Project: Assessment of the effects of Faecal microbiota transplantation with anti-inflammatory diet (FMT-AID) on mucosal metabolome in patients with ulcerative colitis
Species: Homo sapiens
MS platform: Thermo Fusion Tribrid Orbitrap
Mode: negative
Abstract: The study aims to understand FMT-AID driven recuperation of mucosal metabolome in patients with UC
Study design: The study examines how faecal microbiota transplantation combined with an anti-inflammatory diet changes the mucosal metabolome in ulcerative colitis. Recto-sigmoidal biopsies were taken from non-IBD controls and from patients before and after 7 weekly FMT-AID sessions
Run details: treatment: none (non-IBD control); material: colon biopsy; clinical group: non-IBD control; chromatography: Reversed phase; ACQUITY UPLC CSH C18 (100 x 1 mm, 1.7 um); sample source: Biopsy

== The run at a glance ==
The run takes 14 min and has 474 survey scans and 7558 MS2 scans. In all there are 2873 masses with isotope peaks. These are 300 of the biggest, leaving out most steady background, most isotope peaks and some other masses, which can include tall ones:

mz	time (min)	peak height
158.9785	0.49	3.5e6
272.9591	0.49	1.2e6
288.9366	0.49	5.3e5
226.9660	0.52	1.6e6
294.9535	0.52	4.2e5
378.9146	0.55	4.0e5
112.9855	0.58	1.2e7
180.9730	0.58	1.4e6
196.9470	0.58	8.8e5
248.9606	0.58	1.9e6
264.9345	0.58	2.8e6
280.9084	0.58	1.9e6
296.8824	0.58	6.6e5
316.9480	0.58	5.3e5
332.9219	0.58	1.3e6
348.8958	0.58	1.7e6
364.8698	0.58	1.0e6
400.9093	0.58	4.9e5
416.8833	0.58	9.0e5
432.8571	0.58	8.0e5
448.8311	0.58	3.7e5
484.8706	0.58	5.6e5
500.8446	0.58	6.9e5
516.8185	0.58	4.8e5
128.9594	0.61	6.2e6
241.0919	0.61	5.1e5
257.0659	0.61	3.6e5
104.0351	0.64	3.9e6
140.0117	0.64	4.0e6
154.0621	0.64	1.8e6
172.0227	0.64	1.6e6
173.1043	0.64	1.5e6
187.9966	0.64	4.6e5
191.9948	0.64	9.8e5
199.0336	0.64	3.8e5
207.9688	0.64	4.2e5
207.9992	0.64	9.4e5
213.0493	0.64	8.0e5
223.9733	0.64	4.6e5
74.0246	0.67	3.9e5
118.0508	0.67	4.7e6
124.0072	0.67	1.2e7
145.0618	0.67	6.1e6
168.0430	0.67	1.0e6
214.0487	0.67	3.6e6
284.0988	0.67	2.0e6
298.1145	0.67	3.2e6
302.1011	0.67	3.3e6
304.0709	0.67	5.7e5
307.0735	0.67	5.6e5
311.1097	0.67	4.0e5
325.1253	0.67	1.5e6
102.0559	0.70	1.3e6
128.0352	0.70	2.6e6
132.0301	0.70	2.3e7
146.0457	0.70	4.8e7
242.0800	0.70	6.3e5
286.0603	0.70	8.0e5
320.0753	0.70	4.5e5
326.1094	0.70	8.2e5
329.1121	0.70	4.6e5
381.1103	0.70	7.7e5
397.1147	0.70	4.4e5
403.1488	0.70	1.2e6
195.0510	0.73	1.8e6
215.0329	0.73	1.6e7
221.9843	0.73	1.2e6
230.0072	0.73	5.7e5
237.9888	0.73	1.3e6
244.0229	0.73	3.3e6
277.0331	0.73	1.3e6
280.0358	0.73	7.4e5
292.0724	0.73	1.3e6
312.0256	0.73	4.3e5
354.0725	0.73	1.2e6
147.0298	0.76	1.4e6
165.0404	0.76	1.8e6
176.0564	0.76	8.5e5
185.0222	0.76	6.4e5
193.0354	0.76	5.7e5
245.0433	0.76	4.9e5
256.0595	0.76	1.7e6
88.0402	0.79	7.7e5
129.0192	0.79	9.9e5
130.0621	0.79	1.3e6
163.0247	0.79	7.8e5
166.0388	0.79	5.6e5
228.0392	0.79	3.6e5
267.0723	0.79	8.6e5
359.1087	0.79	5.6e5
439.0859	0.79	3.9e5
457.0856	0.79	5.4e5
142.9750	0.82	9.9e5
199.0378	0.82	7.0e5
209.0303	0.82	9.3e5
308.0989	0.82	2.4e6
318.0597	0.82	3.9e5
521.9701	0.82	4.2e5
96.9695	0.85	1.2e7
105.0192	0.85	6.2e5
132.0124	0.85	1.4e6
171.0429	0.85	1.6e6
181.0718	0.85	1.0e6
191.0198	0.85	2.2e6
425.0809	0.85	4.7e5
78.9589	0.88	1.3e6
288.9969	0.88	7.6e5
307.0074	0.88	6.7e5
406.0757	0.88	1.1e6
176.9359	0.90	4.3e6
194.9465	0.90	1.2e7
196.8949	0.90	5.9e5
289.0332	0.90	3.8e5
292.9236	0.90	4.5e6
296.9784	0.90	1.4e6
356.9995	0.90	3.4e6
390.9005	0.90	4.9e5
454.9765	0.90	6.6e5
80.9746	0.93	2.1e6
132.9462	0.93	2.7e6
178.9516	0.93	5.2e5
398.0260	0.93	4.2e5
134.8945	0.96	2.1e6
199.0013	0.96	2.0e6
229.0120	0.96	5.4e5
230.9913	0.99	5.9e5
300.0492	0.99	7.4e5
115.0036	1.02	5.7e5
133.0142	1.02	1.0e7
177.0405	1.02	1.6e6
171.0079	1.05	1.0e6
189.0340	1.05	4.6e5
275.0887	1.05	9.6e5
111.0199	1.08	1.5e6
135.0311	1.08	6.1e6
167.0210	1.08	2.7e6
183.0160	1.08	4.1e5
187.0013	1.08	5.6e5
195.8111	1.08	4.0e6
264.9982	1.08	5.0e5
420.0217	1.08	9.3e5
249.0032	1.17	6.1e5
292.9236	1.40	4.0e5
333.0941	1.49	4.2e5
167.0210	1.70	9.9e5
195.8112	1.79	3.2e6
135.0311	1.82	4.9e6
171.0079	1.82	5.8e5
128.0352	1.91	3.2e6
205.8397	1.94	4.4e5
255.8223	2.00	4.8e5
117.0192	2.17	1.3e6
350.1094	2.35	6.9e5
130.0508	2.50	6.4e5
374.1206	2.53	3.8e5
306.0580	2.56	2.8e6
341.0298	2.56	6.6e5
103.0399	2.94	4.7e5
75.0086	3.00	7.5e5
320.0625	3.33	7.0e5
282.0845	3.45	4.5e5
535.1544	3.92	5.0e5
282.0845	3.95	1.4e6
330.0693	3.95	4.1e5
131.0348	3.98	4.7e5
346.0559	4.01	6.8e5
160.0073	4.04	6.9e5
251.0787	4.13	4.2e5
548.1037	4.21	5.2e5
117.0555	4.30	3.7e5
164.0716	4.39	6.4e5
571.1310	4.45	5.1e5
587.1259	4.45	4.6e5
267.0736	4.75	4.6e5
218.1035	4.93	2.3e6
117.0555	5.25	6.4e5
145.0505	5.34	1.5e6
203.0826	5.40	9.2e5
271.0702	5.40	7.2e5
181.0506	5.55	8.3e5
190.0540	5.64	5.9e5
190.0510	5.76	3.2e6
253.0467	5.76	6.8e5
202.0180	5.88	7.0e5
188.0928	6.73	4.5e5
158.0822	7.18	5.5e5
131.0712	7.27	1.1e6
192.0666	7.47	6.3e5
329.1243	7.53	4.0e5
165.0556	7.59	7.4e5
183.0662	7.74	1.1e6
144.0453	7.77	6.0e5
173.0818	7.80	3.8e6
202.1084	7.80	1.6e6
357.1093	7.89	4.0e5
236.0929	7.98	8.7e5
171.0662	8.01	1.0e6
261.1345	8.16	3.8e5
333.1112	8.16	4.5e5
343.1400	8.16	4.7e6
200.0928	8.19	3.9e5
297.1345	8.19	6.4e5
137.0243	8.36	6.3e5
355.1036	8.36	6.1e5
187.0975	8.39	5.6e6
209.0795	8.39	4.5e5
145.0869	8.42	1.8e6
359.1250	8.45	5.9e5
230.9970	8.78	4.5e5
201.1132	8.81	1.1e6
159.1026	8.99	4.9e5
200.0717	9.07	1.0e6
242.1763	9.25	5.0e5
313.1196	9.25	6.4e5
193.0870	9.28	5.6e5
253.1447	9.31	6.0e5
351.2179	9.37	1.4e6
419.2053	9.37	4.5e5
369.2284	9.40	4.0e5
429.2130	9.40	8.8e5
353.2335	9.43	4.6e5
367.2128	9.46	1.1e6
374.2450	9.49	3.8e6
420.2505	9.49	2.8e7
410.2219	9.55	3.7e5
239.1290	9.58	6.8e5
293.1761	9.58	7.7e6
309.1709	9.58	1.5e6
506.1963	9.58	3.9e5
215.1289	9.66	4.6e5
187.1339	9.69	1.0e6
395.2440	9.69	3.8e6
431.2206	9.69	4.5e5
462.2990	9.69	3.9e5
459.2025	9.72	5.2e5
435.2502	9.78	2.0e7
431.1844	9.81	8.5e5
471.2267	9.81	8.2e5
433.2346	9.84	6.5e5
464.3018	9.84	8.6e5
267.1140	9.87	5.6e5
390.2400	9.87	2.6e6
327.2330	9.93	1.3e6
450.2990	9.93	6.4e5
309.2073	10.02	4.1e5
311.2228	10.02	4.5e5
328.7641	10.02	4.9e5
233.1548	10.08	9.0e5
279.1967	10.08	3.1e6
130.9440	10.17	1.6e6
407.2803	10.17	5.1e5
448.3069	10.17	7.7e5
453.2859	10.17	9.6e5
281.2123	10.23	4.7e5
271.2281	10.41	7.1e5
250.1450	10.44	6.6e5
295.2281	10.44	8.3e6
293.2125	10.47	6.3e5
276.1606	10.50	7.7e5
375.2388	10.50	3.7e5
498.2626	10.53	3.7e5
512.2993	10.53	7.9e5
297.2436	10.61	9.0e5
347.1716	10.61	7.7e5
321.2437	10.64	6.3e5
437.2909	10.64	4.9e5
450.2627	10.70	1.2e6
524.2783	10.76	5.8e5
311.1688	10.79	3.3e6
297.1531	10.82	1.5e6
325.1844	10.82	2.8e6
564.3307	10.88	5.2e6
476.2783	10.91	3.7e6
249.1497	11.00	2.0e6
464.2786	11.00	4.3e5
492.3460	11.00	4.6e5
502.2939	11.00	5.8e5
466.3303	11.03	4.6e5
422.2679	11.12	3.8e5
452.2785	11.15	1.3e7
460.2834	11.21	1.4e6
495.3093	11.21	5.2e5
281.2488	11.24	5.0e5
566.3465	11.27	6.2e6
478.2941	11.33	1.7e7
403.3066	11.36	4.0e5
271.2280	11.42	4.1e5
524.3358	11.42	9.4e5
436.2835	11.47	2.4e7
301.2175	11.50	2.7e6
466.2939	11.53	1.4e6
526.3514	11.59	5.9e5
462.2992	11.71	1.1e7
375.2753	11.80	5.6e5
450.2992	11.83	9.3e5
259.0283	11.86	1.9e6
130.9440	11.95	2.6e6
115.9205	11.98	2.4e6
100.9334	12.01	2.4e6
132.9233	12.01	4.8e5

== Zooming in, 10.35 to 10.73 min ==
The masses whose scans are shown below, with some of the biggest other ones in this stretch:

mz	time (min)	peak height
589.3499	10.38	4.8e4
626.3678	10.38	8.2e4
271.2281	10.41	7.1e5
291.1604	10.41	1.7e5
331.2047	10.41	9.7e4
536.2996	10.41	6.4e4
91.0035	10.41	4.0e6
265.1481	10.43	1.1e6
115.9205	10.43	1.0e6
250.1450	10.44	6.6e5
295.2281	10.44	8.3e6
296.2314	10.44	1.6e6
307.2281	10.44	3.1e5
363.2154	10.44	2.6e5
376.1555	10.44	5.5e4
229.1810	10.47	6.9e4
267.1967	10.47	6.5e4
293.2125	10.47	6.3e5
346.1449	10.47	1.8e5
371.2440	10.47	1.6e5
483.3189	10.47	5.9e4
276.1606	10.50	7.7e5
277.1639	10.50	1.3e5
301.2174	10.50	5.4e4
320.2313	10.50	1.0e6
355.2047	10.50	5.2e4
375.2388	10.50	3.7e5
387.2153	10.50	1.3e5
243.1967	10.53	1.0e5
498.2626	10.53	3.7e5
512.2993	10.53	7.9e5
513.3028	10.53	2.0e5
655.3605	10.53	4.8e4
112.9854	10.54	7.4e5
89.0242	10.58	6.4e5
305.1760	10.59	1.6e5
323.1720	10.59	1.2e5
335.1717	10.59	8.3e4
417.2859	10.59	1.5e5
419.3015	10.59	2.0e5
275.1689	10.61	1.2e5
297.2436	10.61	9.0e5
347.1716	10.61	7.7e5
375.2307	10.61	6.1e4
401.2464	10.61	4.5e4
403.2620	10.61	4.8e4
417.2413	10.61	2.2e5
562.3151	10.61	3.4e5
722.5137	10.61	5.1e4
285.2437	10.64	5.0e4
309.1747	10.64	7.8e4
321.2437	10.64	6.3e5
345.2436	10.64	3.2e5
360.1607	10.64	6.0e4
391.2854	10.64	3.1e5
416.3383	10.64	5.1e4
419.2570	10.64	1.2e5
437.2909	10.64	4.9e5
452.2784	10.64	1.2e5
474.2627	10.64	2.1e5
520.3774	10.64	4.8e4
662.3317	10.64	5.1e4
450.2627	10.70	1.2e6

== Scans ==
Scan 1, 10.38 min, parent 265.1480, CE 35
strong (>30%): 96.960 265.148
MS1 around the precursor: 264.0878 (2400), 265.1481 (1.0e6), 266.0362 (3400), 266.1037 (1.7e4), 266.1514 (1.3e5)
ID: [M-H]- of C12H26O4S; probably Dodecyl sulfate, CCCCCCCCCCCCOS(=O)(=O)O or a near isomer.
Annotated peaks: 265.148: C12H25O4S- precursor; 96.960: HO4S-

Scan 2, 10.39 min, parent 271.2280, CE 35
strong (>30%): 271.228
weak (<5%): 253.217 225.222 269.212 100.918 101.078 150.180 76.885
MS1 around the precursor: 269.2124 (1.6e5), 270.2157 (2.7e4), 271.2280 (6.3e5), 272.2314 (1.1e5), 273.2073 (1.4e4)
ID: Composition C16H31O3-; not identified further.

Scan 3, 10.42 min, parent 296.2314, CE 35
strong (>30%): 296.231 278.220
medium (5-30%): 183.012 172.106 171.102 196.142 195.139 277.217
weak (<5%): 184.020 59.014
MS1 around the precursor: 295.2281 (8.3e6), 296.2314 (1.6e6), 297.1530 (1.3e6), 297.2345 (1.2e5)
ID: Composition C18H31O3-; not identified further. What was isolated is the M+1 isotope of that ion.

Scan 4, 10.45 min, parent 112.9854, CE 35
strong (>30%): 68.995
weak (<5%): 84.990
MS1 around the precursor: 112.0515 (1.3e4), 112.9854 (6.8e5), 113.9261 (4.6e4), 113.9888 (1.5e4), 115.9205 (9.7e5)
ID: Likely Trifluoroacetic acid, O=C(O)C(F)(F)F (C2HF3O2, [M-H]-).
Candidates for C2HF3O2 [M-H]-, with the chance of each: Trifluoroacetic acid, O=C(O)C(F)(F)F, p=81%; something else, p=19%
Annotated peaks: 84.990: CF3O-; 68.995: CF3-

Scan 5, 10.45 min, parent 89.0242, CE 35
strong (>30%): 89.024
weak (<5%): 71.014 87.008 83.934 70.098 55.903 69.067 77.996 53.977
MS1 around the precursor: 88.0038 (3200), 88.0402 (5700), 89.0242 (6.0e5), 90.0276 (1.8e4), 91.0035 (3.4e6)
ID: Best ion formula, uncertain: C3H5O3-. May be an in-source fragment.

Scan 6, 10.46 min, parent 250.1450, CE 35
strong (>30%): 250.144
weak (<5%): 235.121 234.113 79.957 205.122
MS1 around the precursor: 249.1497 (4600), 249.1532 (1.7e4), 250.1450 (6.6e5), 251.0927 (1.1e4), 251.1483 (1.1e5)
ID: [M-H]- of C14H21NO3; probably 2,6-Di-tert-butyl-4-nitrophenol, CC(C)(C)c1cc([N+](=O)[O-])cc(C(C)(C)C)c1O or a near isomer.
Candidates for C14H21NO3 [M-H]-, with the chance of each: 2,6-Di-tert-butyl-4-nitrophenol, CC(C)(C)c1cc([N+](=O)[O-])cc(C(C)(C)C)c1O, p=50%; 2,4-di-tert-butyl-6-nitrophenol, CC(C)(C)c1cc([N+](=O)[O-])c(O)c(C(C)(C)C)c1, p=6%; something else, p=44%
Annotated peaks: 250.144: C14H20NO3- precursor; 235.121: C13H17NO3-•; 234.113: C13H16NO3-; 205.122: C13H17O2-

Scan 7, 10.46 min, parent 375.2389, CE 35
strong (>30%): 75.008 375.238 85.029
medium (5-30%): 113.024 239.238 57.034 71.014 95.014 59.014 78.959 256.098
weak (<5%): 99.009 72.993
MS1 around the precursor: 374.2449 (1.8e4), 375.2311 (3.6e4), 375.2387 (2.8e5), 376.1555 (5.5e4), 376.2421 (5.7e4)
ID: Composition C19H35O7-; not identified further.
Annotated peaks: 375.238: C19H35O7- precursor; 239.238: C16H31O-; 113.024: C5H5O3-; 99.009: C4H3O3-; 95.014: C5H3O2-; 85.029: C4H5O2-; 75.008: C2H3O3-; 72.993: C2HO3-; 71.014: C3H3O2-; 59.014: C2H3O2-; 57.034: C3H5O-

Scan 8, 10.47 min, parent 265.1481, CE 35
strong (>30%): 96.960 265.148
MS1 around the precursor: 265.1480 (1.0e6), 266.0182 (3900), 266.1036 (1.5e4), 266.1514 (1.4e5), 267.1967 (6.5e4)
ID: [M-H]- of C12H26O4S; probably Dodecyl sulfate, CCCCCCCCCCCCOS(=O)(=O)O or a near isomer. Likely class: Organic sulfuric acids and derivatives.
Annotated peaks: 265.148: C12H25O4S- precursor; 96.960: HO4S-

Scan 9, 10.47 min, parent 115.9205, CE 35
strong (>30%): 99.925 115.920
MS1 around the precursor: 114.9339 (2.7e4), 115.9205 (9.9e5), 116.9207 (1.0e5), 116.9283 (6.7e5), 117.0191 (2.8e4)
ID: Reads as inorganic or metal-containing ion. A better scan would help confirm this.

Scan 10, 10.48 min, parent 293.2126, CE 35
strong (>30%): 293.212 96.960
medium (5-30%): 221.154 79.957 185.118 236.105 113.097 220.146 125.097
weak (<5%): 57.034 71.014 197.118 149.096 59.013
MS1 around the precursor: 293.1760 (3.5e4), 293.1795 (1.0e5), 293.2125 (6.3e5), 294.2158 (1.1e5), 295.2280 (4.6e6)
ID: Composition C18H29O3-; not identified further.

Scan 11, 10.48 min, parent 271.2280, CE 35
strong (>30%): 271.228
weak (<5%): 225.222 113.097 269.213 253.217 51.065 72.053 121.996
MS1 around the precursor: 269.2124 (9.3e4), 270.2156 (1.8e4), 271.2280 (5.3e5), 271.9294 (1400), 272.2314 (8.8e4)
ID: Composition C16H31O3-; not identified further. A better scan would help confirm this.
Annotated peaks: 271.228: C16H31O3- precursor; 253.217: C16H29O2-; 225.222: C15H29O-; 113.097: C7H13O-

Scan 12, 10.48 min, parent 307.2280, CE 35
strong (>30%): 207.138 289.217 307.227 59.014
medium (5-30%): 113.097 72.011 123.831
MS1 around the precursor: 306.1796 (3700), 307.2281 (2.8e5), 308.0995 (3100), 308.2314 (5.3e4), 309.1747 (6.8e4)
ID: A weak lead: FA 19:3;O, C19H32O3, [M-H]-.
Annotated peaks: 307.227: C19H31O3- precursor; 289.217: C19H29O2-; 207.138: C13H19O2-; 113.097: C7H13O-; 59.014: C2H3O2-

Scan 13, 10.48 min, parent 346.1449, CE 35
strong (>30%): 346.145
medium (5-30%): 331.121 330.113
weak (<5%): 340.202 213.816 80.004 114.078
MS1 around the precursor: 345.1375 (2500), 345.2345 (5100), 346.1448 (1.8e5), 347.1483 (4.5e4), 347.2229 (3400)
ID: Best ion formula, uncertain: C22H20NO3-.
Annotated peaks: 346.145: C22H20NO3- precursor; 331.121: C21H17NO3-•; 330.113: C21H16NO3-

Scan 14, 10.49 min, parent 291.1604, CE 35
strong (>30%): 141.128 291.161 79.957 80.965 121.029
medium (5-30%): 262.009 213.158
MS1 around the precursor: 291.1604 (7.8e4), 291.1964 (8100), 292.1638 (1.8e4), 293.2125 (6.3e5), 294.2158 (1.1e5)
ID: Best ion formula, uncertain: C17H23O4-.

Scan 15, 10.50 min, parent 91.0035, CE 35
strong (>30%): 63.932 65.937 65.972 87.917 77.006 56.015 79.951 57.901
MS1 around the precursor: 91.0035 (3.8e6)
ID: Reads as inorganic or metal-containing ion.

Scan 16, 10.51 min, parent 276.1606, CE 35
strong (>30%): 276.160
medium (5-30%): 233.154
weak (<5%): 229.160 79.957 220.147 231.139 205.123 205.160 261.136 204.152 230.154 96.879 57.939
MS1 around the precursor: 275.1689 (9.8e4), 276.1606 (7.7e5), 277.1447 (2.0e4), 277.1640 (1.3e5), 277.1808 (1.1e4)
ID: Likely 2,6-ditert-butyl-4-[(E)-2-nitroethenyl]phenol, CC(C)(C)c1cc(C=C[N+](=O)[O-])cc(C(C)(C)C)c1O (C16H23NO3, [M-H]-). Likely class: Benzene and substituted derivatives.
Candidates for C16H23NO3 [M-H]-, with the chance of each: 2,6-ditert-butyl-4-[(E)-2-nitroethenyl]phenol, CC(C)(C)c1cc(C=C[N+](=O)[O-])cc(C(C)(C)C)c1O, p=72%; something else, p=28%
Annotated peaks: 276.160: C16H22NO3- precursor; 233.154: C15H21O2-; 231.139: C15H19O2-; 230.154: C15H20NO-; 220.147: C14H20O2-•; 205.160: C14H21O- from *c1cc(C(C)(C)C)c(O)c(C(C)(C)C)c1; 205.123: C13H17O2-

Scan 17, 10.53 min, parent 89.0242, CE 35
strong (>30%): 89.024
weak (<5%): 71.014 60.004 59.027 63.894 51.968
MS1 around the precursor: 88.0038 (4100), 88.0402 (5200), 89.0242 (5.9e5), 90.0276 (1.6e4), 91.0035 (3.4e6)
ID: Best ion formula, uncertain: C3H5O3-. May be an in-source fragment.

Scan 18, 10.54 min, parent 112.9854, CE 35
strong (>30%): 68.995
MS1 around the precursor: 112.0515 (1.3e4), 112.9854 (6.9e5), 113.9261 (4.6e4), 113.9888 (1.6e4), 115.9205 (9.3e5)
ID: Likely Trifluoroacetic acid, O=C(O)C(F)(F)F (C2HF3O2, [M-H]-).
Candidates for C2HF3O2 [M-H]-, with the chance of each: Trifluoroacetic acid, O=C(O)C(F)(F)F, p=81%; something else, p=19%
Annotated peaks: 68.995: CF3-

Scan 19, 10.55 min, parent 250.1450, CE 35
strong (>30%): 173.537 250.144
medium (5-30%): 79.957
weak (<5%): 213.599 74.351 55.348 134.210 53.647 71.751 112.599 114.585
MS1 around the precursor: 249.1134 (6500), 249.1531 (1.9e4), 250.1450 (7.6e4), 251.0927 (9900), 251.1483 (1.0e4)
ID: Composition C14H20NO3-; not identified further. A better scan would help confirm this. Some main peaks are unassigned, so the spectrum may be mixed.

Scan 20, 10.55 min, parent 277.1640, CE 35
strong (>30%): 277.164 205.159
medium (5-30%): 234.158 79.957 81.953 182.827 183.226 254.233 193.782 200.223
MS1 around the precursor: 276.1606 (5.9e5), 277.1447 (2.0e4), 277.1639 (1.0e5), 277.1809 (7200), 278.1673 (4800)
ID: Composition C16H22NO3-; not identified further. What was isolated is the M+1 isotope of that ion.

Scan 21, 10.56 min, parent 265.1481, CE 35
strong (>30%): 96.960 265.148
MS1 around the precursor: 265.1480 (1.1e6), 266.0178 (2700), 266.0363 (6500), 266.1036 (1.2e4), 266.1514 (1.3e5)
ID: [M-H]- of C12H26O4S; probably Dodecyl sulfate, CCCCCCCCCCCCOS(=O)(=O)O or a near isomer. Likely class: Organic sulfuric acids and derivatives.
Annotated peaks: 265.148: C12H25O4S- precursor; 96.960: HO4S-

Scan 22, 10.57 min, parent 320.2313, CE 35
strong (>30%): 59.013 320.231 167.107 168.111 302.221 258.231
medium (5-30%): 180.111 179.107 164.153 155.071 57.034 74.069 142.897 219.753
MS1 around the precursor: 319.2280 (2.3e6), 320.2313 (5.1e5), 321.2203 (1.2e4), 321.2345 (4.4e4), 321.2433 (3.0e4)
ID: Composition C20H31O3-; not identified further. What was isolated is the M+1 isotope of that ion.

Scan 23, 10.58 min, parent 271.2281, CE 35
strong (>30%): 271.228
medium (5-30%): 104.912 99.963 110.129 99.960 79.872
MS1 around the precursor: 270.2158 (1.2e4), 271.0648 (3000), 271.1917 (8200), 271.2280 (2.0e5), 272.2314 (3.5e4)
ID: Best ion formula, uncertain: C16H31O3-.

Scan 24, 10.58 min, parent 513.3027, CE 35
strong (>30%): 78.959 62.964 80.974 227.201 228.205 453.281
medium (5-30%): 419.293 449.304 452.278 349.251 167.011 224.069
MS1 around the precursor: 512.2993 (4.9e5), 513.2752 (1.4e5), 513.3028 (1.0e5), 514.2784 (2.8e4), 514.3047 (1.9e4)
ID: A weak lead: LPC 14:0, C22H46NO7P, [M+HCOO]-. What was isolated is the M+1 isotope of that ion. The spectrum may be mixed.

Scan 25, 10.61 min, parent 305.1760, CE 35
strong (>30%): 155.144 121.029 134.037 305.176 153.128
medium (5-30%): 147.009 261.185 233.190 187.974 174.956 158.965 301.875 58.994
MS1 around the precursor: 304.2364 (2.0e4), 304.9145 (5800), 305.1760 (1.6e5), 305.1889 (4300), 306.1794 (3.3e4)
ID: [M-H]- of C18H26O4; probably Decyl hydrogen phthalate, CCCCCCCCCCOC(=O)c1ccccc1C(=O)O or a near isomer.
Candidates for C18H26O4 [M-H]-, with the chance of each: Monoisodecyl phthalate, CC(C)CCCCCCCOC(=O)c1ccccc1C(=O)O, p=7%; Decyl hydrogen phthalate, CCCCCCCCCCOC(=O)c1ccccc1C(=O)O, p=7%; something else, p=86%
Annotated peaks: 305.176: C18H25O4- precursor; 261.185: C17H25O2-; 233.190: C16H25O-; 155.144: C10H19O-; 153.128: C10H17O-; 134.037: C8H6O2-•; 121.029: C7H5O2-

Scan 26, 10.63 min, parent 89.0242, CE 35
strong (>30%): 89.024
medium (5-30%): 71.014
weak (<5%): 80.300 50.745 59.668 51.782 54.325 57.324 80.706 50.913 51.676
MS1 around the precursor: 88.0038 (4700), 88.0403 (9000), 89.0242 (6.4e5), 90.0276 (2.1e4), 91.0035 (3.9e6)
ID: Composition C3H5O3-; not identified further. A better scan would help confirm this.

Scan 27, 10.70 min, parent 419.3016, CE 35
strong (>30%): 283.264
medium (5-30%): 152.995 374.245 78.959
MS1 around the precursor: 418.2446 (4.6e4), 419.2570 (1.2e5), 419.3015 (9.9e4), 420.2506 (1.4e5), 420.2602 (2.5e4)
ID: Best ion formula, uncertain: C22H43O7-. The spectrum may be mixed.
Annotated peaks: 283.264: C18H35O2-

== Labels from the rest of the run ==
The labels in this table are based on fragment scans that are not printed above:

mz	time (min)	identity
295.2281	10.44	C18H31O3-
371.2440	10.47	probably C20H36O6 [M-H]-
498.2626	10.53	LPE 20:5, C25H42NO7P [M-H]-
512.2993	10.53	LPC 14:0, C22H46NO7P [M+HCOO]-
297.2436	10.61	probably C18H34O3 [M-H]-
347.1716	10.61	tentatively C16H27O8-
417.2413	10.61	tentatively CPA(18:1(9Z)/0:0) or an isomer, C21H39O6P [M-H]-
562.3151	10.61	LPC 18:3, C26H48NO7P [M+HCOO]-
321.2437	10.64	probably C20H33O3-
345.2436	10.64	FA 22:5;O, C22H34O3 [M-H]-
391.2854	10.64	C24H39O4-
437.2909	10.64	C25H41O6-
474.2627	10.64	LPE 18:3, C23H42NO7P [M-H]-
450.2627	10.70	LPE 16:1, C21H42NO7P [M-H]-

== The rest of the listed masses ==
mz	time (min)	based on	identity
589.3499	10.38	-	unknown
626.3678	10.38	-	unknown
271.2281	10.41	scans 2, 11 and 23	probably C16H31O3-
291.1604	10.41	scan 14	tentatively C17H23O4-
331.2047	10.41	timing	probably [M+Cl]- of the molecule that gives 295.2281 (C18H32O3)
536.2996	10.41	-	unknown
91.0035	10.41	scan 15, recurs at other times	probably an inorganic or metal-containing ion (perhaps background, or a peak's tail)
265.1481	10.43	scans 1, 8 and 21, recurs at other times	likely Dodecyl sulfate or an isomer, C12H26O4S [M-H]-, usually a lab contaminant (perhaps background, or a peak's tail)
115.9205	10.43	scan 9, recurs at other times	probably an inorganic or metal-containing ion (perhaps background, or a peak's tail)
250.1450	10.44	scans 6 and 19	likely 2,6-Di-tert-butyl-4-nitrophenol or an isomer, C14H21NO3 [M-H]-, usually a lab contaminant
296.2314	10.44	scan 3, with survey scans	probably an isotope peak of 295.2281
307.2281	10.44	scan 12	tentatively FA 19:3;O, C19H32O3 [M-H]-
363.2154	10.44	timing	probably [M-H+HCOONa]- of the molecule that gives 295.2281 (C18H32O3)
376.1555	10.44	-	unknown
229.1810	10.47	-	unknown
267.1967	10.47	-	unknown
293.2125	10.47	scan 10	probably C18H29O3-
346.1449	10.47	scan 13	tentatively C22H20NO3-
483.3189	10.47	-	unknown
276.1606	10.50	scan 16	likely 2,6-ditert-butyl-4-[(E)-2-nitroethenyl]phenol, C16H23NO3 [M-H]-, usually a lab contaminant
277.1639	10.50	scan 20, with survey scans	probably an isotope peak of 275.1689
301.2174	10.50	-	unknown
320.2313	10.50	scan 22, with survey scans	probably an isotope peak of 319.2280
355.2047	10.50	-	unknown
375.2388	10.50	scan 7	C19H35O7-
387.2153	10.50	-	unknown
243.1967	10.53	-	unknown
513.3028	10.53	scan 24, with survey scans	probably an isotope peak of 512.2993
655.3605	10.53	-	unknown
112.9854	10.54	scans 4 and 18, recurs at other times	likely Trifluoroacetic acid, C2HF3O2 [M-H]-, usually a lab contaminant (perhaps background, or a peak's tail)
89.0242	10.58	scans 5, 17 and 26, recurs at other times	tentatively C3H5O3- (perhaps background, or a peak's tail)
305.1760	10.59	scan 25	likely Decyl hydrogen phthalate or an isomer, C18H26O4 [M-H]-, usually a lab contaminant
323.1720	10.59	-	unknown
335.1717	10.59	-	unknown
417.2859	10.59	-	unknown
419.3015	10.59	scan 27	tentatively C22H43O7- (the spectrum may be mixed)
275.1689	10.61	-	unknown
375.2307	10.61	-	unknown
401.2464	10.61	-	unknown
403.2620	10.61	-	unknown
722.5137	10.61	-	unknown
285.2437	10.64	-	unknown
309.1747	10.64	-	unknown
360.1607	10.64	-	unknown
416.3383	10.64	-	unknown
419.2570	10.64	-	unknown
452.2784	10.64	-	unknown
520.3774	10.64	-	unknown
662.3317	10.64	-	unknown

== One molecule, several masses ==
- At 10.44 min, 3 masses probably come from one molecule, C18H32O3: 295.2281 [M-H]-, 331.2047 [M+Cl]- and 363.2154 [M-H+HCOONa]-.